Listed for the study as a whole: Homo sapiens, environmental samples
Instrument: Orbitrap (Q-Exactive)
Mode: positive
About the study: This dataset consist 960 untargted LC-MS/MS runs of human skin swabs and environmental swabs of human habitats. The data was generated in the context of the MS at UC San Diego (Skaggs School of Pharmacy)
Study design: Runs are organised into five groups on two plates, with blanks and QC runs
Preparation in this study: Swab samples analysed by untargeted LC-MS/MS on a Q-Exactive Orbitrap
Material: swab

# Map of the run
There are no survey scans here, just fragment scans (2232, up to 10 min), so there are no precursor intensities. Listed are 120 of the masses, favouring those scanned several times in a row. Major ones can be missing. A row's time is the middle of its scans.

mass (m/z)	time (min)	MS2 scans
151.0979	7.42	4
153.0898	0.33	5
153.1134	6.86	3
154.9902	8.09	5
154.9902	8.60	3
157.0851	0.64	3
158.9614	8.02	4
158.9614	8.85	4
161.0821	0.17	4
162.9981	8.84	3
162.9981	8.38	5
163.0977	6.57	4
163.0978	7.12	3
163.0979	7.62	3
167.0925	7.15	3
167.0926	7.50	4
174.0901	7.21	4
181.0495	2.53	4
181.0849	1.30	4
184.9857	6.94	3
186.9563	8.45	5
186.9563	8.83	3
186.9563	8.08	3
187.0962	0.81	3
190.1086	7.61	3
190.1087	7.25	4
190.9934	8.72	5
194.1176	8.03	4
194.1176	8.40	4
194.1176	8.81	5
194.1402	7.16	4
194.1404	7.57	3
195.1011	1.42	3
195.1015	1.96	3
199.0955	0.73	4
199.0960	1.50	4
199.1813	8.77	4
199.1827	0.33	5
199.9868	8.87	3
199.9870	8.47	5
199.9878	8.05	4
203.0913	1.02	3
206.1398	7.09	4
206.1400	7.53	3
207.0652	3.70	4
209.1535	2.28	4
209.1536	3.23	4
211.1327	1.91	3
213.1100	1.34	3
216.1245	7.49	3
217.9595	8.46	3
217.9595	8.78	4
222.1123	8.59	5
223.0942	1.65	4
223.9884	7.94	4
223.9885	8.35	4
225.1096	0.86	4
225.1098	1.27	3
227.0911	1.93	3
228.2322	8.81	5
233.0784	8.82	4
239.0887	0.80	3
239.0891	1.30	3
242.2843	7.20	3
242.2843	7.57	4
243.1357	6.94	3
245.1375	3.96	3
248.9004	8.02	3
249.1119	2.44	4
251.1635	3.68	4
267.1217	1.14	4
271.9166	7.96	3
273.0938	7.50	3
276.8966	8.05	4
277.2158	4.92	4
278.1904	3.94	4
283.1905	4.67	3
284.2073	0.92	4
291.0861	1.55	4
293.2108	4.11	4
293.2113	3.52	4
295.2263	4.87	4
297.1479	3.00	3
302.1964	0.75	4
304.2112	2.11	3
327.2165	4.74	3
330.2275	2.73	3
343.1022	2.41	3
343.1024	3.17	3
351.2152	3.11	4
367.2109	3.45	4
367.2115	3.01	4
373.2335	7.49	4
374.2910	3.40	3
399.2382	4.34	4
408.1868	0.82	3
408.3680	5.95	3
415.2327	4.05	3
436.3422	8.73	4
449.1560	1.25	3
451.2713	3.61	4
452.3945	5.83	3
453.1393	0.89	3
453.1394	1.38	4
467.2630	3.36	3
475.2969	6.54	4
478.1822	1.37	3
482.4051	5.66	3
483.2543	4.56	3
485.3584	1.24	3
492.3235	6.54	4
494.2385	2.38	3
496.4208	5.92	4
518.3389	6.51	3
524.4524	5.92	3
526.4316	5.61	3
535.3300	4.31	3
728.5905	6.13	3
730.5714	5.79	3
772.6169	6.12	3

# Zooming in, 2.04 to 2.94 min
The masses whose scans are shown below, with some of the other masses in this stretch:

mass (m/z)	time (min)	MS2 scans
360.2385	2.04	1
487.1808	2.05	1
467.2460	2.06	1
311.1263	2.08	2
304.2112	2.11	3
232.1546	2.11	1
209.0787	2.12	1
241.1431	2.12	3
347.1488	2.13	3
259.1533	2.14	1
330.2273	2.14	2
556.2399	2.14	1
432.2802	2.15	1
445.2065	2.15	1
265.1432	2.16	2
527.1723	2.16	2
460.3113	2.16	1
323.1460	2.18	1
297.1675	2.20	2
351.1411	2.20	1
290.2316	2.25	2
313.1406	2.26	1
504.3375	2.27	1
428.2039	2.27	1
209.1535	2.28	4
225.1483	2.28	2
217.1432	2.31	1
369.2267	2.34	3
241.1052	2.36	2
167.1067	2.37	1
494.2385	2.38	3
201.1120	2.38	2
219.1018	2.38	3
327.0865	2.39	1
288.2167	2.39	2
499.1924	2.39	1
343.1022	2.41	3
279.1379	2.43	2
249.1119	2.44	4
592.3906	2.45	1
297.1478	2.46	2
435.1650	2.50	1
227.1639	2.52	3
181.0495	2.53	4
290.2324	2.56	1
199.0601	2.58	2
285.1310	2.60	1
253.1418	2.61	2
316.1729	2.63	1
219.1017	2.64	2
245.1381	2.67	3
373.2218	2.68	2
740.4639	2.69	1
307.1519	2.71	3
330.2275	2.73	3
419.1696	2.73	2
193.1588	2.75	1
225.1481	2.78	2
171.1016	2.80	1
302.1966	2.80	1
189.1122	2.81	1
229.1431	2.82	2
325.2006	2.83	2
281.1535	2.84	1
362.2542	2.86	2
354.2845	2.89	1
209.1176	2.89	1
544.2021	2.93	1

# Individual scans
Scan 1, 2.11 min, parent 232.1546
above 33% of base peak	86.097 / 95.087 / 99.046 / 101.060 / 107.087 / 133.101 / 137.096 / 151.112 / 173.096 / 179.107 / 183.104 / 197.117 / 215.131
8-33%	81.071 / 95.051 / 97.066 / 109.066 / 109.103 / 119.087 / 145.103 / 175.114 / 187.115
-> Composition C11H22NO4+; not identified further. This scan alone may not settle the call. Some main peaks are unassigned, so the spectrum may be mixed.

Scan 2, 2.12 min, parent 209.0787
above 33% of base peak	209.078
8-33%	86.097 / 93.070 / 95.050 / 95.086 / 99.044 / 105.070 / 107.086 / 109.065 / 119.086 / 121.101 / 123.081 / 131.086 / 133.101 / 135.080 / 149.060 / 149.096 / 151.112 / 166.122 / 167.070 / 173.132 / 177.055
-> Fragments with one fitting formula: 109.065 C7H9O+, 107.086 C8H11+, 99.044 C5H7O2+, 95.086 C7H11+, 95.050 C6H7O+, 93.070 C7H9+.

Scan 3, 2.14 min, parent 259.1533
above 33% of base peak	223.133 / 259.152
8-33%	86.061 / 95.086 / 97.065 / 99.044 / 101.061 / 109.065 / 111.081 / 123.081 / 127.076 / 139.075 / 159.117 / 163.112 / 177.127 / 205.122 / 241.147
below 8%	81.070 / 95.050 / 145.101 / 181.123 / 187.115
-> Mass differences fit 2 H2O to 223.133, 3 H2O to 205.122. Fragments with one fitting formula: 159.117 C12H15+, 145.101 C11H13+, 111.081 C7H11O+, 109.065 C7H9O+, 99.044 C5H7O2+, 97.065 C6H9O+, 95.086 C7H11+, 95.050 C6H7O+, 86.061 C4H8NO+, 81.070 C6H9+.

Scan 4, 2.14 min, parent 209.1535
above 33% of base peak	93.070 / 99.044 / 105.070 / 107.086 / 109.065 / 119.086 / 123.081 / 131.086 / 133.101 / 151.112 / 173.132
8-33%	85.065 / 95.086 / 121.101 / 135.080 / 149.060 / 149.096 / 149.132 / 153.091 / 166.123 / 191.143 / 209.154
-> Mass differences fit H2O to 191.143, 2 H2O to 173.132, C4H8 to 153.091, C2H4O2 to 149.132. Fragments with one fitting formula: 149.132 C11H17+, 133.101 C10H13+, 121.101 C9H13+, 119.086 C9H11+, 109.065 C7H9O+, 107.086 C8H11+, 105.070 C8H9+, 99.044 C5H7O2+, 95.086 C7H11+, 93.070 C7H9+, 85.065 C5H9O+.

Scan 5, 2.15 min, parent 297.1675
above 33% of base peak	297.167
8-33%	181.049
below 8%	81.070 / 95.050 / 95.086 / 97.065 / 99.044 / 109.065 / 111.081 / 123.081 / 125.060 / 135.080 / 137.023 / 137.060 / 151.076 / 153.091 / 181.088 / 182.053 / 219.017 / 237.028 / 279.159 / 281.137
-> Best ion formula, uncertain: C14H26NaO5+.

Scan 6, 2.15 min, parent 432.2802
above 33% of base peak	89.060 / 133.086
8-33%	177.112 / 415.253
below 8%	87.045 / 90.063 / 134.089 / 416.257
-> [M+NH4]+ of C18H38O10, probably Nonaethylene glycol, OCCOCCOCCOCCOCCOCCOCCOCCOCCO.
Chance of each structure for C18H38O10 [M+NH4]+: Nonaethylene glycol, OCCOCCOCCOCCOCCOCCOCCOCCOCCO 0.88; none of these 0.12
Peak assignments: 415.253 C18H39O10+ (loss of NH3); 177.112 C8H17O4+; 133.086 C6H13O3+; 89.060 C4H9O2+; 87.045 C4H7O2+

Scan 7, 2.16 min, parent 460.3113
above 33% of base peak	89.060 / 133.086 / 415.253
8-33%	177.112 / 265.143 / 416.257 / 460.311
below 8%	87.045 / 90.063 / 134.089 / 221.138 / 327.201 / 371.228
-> Tentatively PEG-10EO, CCOCCOCCOCCOCCOCCOCCOCCOCCOCCO (C20H42O10, [M+NH4]+). Class: Organooxygen compounds.
Chance of each structure for C20H42O10 [M+NH4]+: PEG-10EO, CCOCCOCCOCCOCCOCCOCCOCCOCCOCCO 0.55; none of these 0.45
Peak assignments: 460.311 precursor; 415.253 C18H39O10+ (loss of C2H7N); 371.228 C16H35O9+ (loss of C4H11NO); 327.201 C14H31O8+; 221.138 C10H21O5+; 177.112 C8H17O4+; 133.086 C6H13O3+; 89.060 C4H9O2+; 87.045 C4H7O2+

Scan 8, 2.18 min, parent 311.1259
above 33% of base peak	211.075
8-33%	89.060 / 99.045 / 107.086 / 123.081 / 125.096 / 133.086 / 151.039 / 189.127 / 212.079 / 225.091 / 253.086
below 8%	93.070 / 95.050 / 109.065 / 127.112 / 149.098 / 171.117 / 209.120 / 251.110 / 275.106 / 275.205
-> Fragments with one fitting formula: 171.117 C13H15+, 109.065 C7H9O+, 107.086 C8H11+, 99.045 C5H7O2+, 95.050 C6H7O+, 93.070 C7H9+, 89.060 C4H9O2+. Often a marker: 89.060 (polyethylene glycol unit); isomers are possible.

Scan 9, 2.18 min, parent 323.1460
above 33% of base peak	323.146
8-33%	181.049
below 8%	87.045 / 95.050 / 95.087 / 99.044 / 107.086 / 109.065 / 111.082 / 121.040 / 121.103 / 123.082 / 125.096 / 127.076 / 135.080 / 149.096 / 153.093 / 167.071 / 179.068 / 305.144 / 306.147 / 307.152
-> Composition C15H24NaO6+; not identified further. This scan alone may not settle the call.

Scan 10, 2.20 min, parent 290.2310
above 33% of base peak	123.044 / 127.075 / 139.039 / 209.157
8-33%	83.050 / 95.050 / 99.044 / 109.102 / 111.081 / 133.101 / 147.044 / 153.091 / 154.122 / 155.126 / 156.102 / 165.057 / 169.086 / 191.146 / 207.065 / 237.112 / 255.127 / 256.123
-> Best ion formula, uncertain: C15H32NO4+. This scan alone may not settle the call.
Peak assignments: 156.102 C8H14NO2+; 154.122 C9H16NO+; 153.091 C9H13O2+; 133.101 C10H13+; 127.075 C7H11O2+; 123.044 C7H7O2+; 111.081 C7H11O+; 109.102 C8H13+; 99.044 C5H7O2+; 95.050 C6H7O+; 83.050 C5H7O+

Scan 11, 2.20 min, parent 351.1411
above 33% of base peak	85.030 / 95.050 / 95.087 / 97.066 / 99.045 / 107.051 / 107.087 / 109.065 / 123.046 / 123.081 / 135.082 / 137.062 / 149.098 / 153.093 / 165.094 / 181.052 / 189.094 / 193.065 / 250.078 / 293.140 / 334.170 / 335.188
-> Fragments with one fitting formula: 109.065 C7H9O+, 99.045 C5H7O2+, 95.050 C6H7O+.

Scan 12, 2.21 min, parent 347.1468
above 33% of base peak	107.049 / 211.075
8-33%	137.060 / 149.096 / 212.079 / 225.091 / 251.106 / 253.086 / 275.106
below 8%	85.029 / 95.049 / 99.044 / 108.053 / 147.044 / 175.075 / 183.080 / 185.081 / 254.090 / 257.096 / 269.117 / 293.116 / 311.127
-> [M+H]+ of C19H22O6; a weak lead is Oc1ccc2cc1-c1cc(ccc1O)CC(O)C(O)CC(O)C(O)C2 or something close to it.
Chance of each structure for C19H22O6 [M+H]+: Oc1ccc2cc1-c1cc(ccc1O)CC(O)C(O)CC(O)C(O)C2 0.35; Oc1ccc2cc1-c1cc(ccc1O)CC(O)C(O)C(O)CC(O)C2 0.10; none of these 0.55
Peak assignments: 311.127 C19H19O4+ (loss of 2 H2O); 275.106 C19H15O2+; 269.117 C17H17O3+ (loss of C2H6O3); 257.096 C19H13O+; 253.086 C16H13O3+; 251.106 C17H15O2+; 225.091 C15H13O2+; 211.075 C14H11O2+; 185.081 C9H13O4+; 183.080 C13H11O+; 175.075 C11H11O2+; 149.096 C10H13O+; 147.044 C9H7O2+; 137.060 C8H9O2+; 107.049 C7H7O+; 99.044 C5H7O2+; 95.049 C6H7O+; 85.029 C4H5O2+

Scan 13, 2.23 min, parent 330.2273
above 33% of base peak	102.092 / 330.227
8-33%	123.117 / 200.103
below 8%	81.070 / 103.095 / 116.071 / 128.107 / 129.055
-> Likely formula C17H31NO5 ([M+H]+, ion C17H32NO5+).
Chance of each structure for C17H31NO5 [M+H]+: CCOC(=O)CCC(=O)OC1CC(C)(C)N(CCO)C(C)(C)C1 (in silico) 0.20; CCOC(=O)CCC(=O)OC(C)N1C(C)(C)CC(O)CC1(C)C 0.03; none of these 0.77
Peak assignments: 330.227 precursor; 129.055 C6H9O3+; 128.107 C7H14NO+; 123.117 C9H15+; 116.071 C5H10NO2+; 102.092 C5H12NO+; 81.070 C6H9+

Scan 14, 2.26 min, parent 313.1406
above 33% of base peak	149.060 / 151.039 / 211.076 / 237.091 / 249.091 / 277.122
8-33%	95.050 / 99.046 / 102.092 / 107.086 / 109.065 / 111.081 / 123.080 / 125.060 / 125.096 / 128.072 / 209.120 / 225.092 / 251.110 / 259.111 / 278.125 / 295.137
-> Fragments with one fitting formula: 111.081 C7H11O+, 109.065 C7H9O+, 107.086 C8H11+, 102.092 C5H12NO+, 95.050 C6H7O+.

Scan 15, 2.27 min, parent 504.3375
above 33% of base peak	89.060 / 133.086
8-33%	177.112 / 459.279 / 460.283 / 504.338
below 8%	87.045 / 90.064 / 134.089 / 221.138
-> Tentatively CCOCCOCCOCCOCCOCCOCCOCCOCCOCCOCCO (C22H46O11, [M+NH4]+). Class: Organooxygen compounds.
Chance of each structure for C22H46O11 [M+NH4]+: CCOCCOCCOCCOCCOCCOCCOCCOCCOCCOCCO 0.64; OCCOCCOCCOCCOCCCCOCCOCCOCCOCCOCCO 0.03; none of these 0.33
Peak assignments: 504.338 precursor; 459.279 C20H43O11+ (loss of C2H7N); 221.138 C10H21O5+; 177.112 C8H17O4+; 133.086 C6H13O3+; 89.060 C4H9O2+; 87.045 C4H7O2+

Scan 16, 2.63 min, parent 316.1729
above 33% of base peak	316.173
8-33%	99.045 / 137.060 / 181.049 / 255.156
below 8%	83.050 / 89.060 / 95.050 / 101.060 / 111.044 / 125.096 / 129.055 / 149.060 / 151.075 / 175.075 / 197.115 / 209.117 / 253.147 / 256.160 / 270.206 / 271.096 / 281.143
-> Fragments with one fitting formula: 111.044 C6H7O2+, 101.060 C5H9O2+, 99.045 C5H7O2+, 95.050 C6H7O+, 89.060 C4H9O2+, 83.050 C5H7O+. Often a marker: 89.060 (polyethylene glycol unit); isomers are possible.

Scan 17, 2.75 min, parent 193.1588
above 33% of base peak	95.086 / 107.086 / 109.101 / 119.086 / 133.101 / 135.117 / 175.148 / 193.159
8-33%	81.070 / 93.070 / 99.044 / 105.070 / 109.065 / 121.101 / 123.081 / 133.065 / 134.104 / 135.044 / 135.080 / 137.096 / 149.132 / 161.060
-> Composition C13H21O+; not identified further.
Peak assignments: 193.159 precursor; 175.148 C13H19+ (loss of H2O); 149.132 C11H17+ (loss of C2H4O); 137.096 C9H13O+ (loss of C4H8); 135.117 C10H15+ (loss of C3H6O); 133.101 C10H13+ (loss of C3H8O); 121.101 C9H13+ (loss of C4H8O); 119.086 C9H11+ (loss of C4H10O); 109.101 C8H13+ (loss of C5H8O); 109.065 C7H9O+ (loss of C6H12); 107.086 C8H11+ (loss of C5H10O); 105.070 C8H9+ (loss of C5H12O); 95.086 C7H11+ (loss of C6H10O); 93.070 C7H9+; 81.070 C6H9+

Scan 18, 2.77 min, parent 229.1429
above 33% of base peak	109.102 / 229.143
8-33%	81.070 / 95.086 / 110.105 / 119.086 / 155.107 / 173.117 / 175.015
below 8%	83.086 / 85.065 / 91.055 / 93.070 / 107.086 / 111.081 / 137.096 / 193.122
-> Likely formula C12H20O4 ([M+H]+, ion C12H21O4+).
Peak assignments: 229.143 precursor; 193.122 C12H17O2+ (loss of 2 H2O); 173.117 C9H17O3+ (loss of C3H4O); 155.107 C9H15O2+ (loss of C3H6O2); 137.096 C9H13O+ (loss of C3H8O3); 119.086 C9H11+; 111.081 C7H11O+; 109.102 C8H13+; 107.086 C8H11+; 95.086 C7H11+; 93.070 C7H9+; 91.055 C7H7+; 85.065 C5H9O+; 83.086 C6H11+; 81.070 C6H9+

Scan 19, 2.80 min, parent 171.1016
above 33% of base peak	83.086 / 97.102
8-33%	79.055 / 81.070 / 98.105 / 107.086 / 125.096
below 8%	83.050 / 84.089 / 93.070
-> Composition C9H15O3+; not identified further.
Peak assignments: 107.086 C8H11+ (loss of CH2O2 + H2O); 97.102 C7H13+ (loss of C2H2O3); 93.070 C7H9+ (loss of C2H6O3); 83.086 C6H11+ (loss of C3H4O3); 83.050 C5H7O+ (loss of C4H8O2); 81.070 C6H9+ (loss of C3H6O3); 79.055 C6H7+ (loss of C3H8O3)

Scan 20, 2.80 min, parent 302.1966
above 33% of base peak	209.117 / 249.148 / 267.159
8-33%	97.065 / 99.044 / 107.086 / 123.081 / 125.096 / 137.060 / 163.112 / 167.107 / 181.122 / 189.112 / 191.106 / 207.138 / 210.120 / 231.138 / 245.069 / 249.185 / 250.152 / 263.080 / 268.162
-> Likely formula C15H24O5 ([M+NH4]+, ion C15H28NO5+).
Peak assignments: 267.159 C15H23O4+ (loss of H2O + NH3); 249.148 C15H21O3+ (loss of 2 H2O + NH3); 231.138 C15H19O2+; 209.117 C12H17O3+; 207.138 C13H19O2+; 191.106 C12H15O2+; 189.112 C9H17O4+; 181.122 C11H17O2+; 167.107 C10H15O2+; 163.112 C11H15O+; 137.060 C8H9O2+; 107.086 C8H11+; 99.044 C5H7O2+; 97.065 C6H9O+

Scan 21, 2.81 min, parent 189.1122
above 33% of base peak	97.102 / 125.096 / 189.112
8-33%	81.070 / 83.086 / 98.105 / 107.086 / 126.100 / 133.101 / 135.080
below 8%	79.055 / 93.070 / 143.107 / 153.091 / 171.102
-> Neutral formula C9H16O4 ([M+H]+); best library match Azelaic acid, SMILES O=C(O)CCCCCCCC(=O)O. Belongs to Fatty Acyls.
Peak assignments: 189.112 precursor; 171.102 C9H15O3+ (loss of H2O); 153.091 C9H13O2+ (loss of 2 H2O); 143.107 C8H15O2+ (loss of CH2O2); 107.086 C8H11+; 97.102 C7H13+ (loss of C2H4O4); 93.070 C7H9+; 83.086 C6H11+; 81.070 C6H9+; 79.055 C6H7+

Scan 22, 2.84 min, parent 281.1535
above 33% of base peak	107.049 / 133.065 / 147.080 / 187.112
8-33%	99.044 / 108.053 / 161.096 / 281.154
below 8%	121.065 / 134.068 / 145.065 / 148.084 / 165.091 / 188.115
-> Composition C19H21O2+; not identified further.
Peak assignments: 281.154 precursor; 187.112 C13H15O+ (loss of C6H6O); 165.091 C10H13O2+; 161.096 C11H13O+; 147.080 C10H11O+; 145.065 C10H9O+; 133.065 C9H9O+; 121.065 C8H9O+; 107.049 C7H7O+; 99.044 C5H7O2+

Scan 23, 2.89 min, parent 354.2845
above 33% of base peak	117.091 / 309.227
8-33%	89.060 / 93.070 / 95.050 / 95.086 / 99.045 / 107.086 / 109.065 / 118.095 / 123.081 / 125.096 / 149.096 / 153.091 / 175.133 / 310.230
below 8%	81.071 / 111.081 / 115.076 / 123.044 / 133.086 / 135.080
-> Likely formula C17H36O6 ([M+NH4]+, ion C17H40NO6+).
Chance of each structure for C17H36O6 [M+NH4]+: CCOCC(C)OCC(C)OCC(C)OCC(C)OCC(C)O 0.17; CCOC(C)COC(C)COC(C)COC(C)COC(C)CO 0.05; none of these 0.78
Peak assignments: 309.227 C15H33O6+ (loss of C2H7N); 175.133 C9H19O3+; 153.091 C9H13O2+; 149.096 C10H13O+; 133.086 C6H13O3+; 123.044 C7H7O2+; 117.091 C6H13O2+; 115.076 C6H11O2+; 111.081 C7H11O+; 109.065 C7H9O+; 107.086 C8H11+; 99.045 C5H7O2+; 95.086 C7H11+; 95.050 C6H7O+; 93.070 C7H9+; 89.060 C4H9O2+; 81.071 C6H9+

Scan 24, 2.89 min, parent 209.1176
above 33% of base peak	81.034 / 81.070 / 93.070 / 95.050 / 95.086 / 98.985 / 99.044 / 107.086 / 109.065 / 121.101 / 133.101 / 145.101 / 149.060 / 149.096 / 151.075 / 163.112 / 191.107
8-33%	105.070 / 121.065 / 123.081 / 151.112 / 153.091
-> Composition C12H17O3+; not identified further.
Peak assignments: 191.107 C12H15O2+ (loss of H2O); 163.112 C11H15O+ (loss of CH2O2); 153.091 C9H13O2+ (loss of C3H4O); 151.112 C10H15O+ (loss of C2H2O2); 151.075 C9H11O2+ (loss of C3H6O); 149.096 C10H13O+ (loss of C2H4O2); 149.060 C9H9O2+ (loss of C3H8O); 145.101 C11H13+ (loss of CH2O2 + H2O); 133.101 C10H13+ (loss of C2H4O3); 121.101 C9H13+ (loss of C3H4O3); 121.065 C8H9O+ (loss of C4H8O2); 109.065 C7H9O+; 107.086 C8H11+; 105.070 C8H9+; 99.044 C5H7O2+; 95.086 C7H11+; 95.050 C6H7O+; 93.070 C7H9+; 81.070 C6H9+; 81.034 C5H5O+

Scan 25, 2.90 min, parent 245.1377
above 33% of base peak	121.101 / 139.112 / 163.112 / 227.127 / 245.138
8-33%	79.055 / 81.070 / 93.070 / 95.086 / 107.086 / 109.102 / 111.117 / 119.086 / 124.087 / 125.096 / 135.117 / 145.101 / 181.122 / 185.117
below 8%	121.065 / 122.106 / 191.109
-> Likely formula C12H20O5 ([M+H]+, ion C12H21O5+).
Chance of each structure for C12H20O5 [M+H]+: Pandangolide 1a, CC1CCCCCC(O)C(=O)C(O)CC(=O)O1 0.09; 6-[5-(carboxymethyl)oxolan-2-yl]hexanoic acid, O=C(O)CCCCCC1CCC(CC(=O)O)O1 0.05; O=C(O)CCCCCCCC1OC(=O)CC1O 0.03; none of these 0.83
Peak assignments: 245.138 precursor; 227.127 C12H19O4+ (loss of H2O); 185.117 C10H17O3+ (loss of C2H4O2); 181.122 C11H17O2+ (loss of CH2O2 + H2O); 163.112 C11H15O+; 145.101 C11H13+; 139.112 C9H15O+; 135.117 C10H15+; 121.101 C9H13+; 121.065 C8H9O+; 119.086 C9H11+; 111.117 C8H15+; 109.102 C8H13+; 107.086 C8H11+; 95.086 C7H11+; 93.070 C7H9+; 81.070 C6H9+; 79.055 C6H7+

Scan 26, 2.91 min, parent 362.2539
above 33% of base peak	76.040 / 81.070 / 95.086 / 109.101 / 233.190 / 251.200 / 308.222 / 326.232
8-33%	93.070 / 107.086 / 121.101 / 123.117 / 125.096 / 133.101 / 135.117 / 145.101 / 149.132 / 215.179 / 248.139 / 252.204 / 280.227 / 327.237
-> Likely formula C18H35NO6 ([M+H]+, ion C18H36NO6+).
Chance of each structure for C18H35NO6 [M+H]+: O=C(O)CNC(=O)CCCCCCCC(O)C(O)CCCCCCO (in silico) 0.16; none of these 0.84
Peak assignments: 326.232 C18H32NO4+ (loss of 2 H2O); 308.222 C18H30NO3+ (loss of 3 H2O); 280.227 C17H30NO2+; 251.200 C16H27O2+; 233.190 C16H25O+; 215.179 C16H23+; 149.132 C11H17+; 145.101 C11H13+; 135.117 C10H15+; 133.101 C10H13+; 123.117 C9H15+; 121.101 C9H13+; 109.101 C8H13+; 107.086 C8H11+; 95.086 C7H11+; 93.070 C7H9+; 81.070 C6H9+; 76.040 C2H6NO2+

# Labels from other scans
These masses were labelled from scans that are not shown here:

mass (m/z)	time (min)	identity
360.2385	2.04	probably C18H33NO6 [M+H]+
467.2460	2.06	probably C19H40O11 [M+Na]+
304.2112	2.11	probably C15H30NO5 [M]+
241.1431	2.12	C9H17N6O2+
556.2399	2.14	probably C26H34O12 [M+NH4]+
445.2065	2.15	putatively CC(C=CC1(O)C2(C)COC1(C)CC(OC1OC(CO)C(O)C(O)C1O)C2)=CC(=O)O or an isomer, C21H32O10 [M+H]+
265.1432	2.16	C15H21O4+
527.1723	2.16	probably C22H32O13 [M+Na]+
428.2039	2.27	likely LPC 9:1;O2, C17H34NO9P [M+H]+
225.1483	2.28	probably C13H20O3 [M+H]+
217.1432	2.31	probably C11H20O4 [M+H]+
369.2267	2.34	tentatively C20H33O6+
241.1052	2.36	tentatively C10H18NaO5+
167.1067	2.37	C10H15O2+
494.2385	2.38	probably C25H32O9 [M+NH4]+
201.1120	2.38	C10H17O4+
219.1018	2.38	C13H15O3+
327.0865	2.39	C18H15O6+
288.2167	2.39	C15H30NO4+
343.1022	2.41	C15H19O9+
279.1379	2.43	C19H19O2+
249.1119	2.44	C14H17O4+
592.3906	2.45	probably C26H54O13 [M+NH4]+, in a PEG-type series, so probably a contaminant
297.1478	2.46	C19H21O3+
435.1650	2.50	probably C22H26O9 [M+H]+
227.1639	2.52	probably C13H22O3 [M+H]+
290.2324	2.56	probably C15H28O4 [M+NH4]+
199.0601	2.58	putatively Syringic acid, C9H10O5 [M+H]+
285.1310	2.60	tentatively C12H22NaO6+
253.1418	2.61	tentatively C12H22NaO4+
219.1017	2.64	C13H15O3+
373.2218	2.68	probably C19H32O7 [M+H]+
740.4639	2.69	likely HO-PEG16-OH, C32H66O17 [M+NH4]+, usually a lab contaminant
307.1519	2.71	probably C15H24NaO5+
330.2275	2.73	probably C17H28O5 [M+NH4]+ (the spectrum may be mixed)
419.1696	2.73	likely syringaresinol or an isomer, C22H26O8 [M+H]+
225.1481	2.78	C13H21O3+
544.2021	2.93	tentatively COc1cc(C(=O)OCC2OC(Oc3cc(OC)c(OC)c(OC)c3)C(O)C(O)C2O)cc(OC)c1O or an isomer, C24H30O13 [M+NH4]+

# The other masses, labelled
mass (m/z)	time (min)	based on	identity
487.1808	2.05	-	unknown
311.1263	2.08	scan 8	unknown
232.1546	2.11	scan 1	probably C11H22NO4+ (the spectrum may be mixed)
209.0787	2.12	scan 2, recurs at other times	unknown (perhaps background, or a peak's tail)
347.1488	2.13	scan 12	tentatively Oc1ccc2cc1-c1cc(ccc1O)CC(O)C(O)CC(O)C(O)C2 or an isomer, C19H22O6 [M+H]+
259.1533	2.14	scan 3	unknown
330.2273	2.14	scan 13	probably C17H31NO5 [M+H]+
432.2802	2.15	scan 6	likely Nonaethylene glycol, C18H38O10 [M+NH4]+, usually a lab contaminant
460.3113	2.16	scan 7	tentatively PEG-10EO, C20H42O10 [M+NH4]+, usually a lab contaminant
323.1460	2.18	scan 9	probably C15H24NaO6+
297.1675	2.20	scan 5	tentatively C14H26NaO5+
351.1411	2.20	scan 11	unknown
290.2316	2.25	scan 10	tentatively C15H32NO4+
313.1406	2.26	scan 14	unknown
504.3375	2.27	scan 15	tentatively CCOCCOCCOCCOCCOCCOCCOCCOCCOCCOCCO, C22H46O11 [M+NH4]+, usually a lab contaminant
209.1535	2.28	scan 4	unknown
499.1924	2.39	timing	probably [M+Na]+ of the molecule that gives 494.2385 (C25H32O9)
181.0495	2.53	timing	probably [M+H-H2O]+ of the molecule that gives 199.0601 (putatively Syringic acid)
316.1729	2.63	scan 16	unknown
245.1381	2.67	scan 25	probably C12H20O5 [M+H]+
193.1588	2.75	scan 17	C13H21O+
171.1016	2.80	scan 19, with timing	probably [M+H-H2O]+ of the molecule that gives 189.1122 (putatively Azelaic acid)
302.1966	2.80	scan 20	probably C15H24O5 [M+NH4]+
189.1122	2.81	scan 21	putatively Azelaic acid, C9H16O4 [M+H]+
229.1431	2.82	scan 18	probably C12H20O4 [M+H]+
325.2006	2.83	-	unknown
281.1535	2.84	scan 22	C19H21O2+
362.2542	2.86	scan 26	probably C18H35NO6 [M+H]+
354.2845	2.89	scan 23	probably C17H36O6 [M+NH4]+
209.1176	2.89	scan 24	C12H17O3+

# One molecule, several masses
- At 2.38 min, 2 masses probably come from one molecule, C25H32O9: 494.2385 [M+NH4]+ and 499.1924 [M+Na]+.
- At 2.58 min, 2 masses probably come from one molecule, putatively Syringic acid (C9H10O5): 199.0601 [M+H]+ and 181.0495 [M+H-H2O]+.
- At 2.81 min, 2 masses probably come from one molecule, putatively Azelaic acid (C9H16O4): 189.1122 [M+H]+ and 171.1016 [M+H-H2O]+.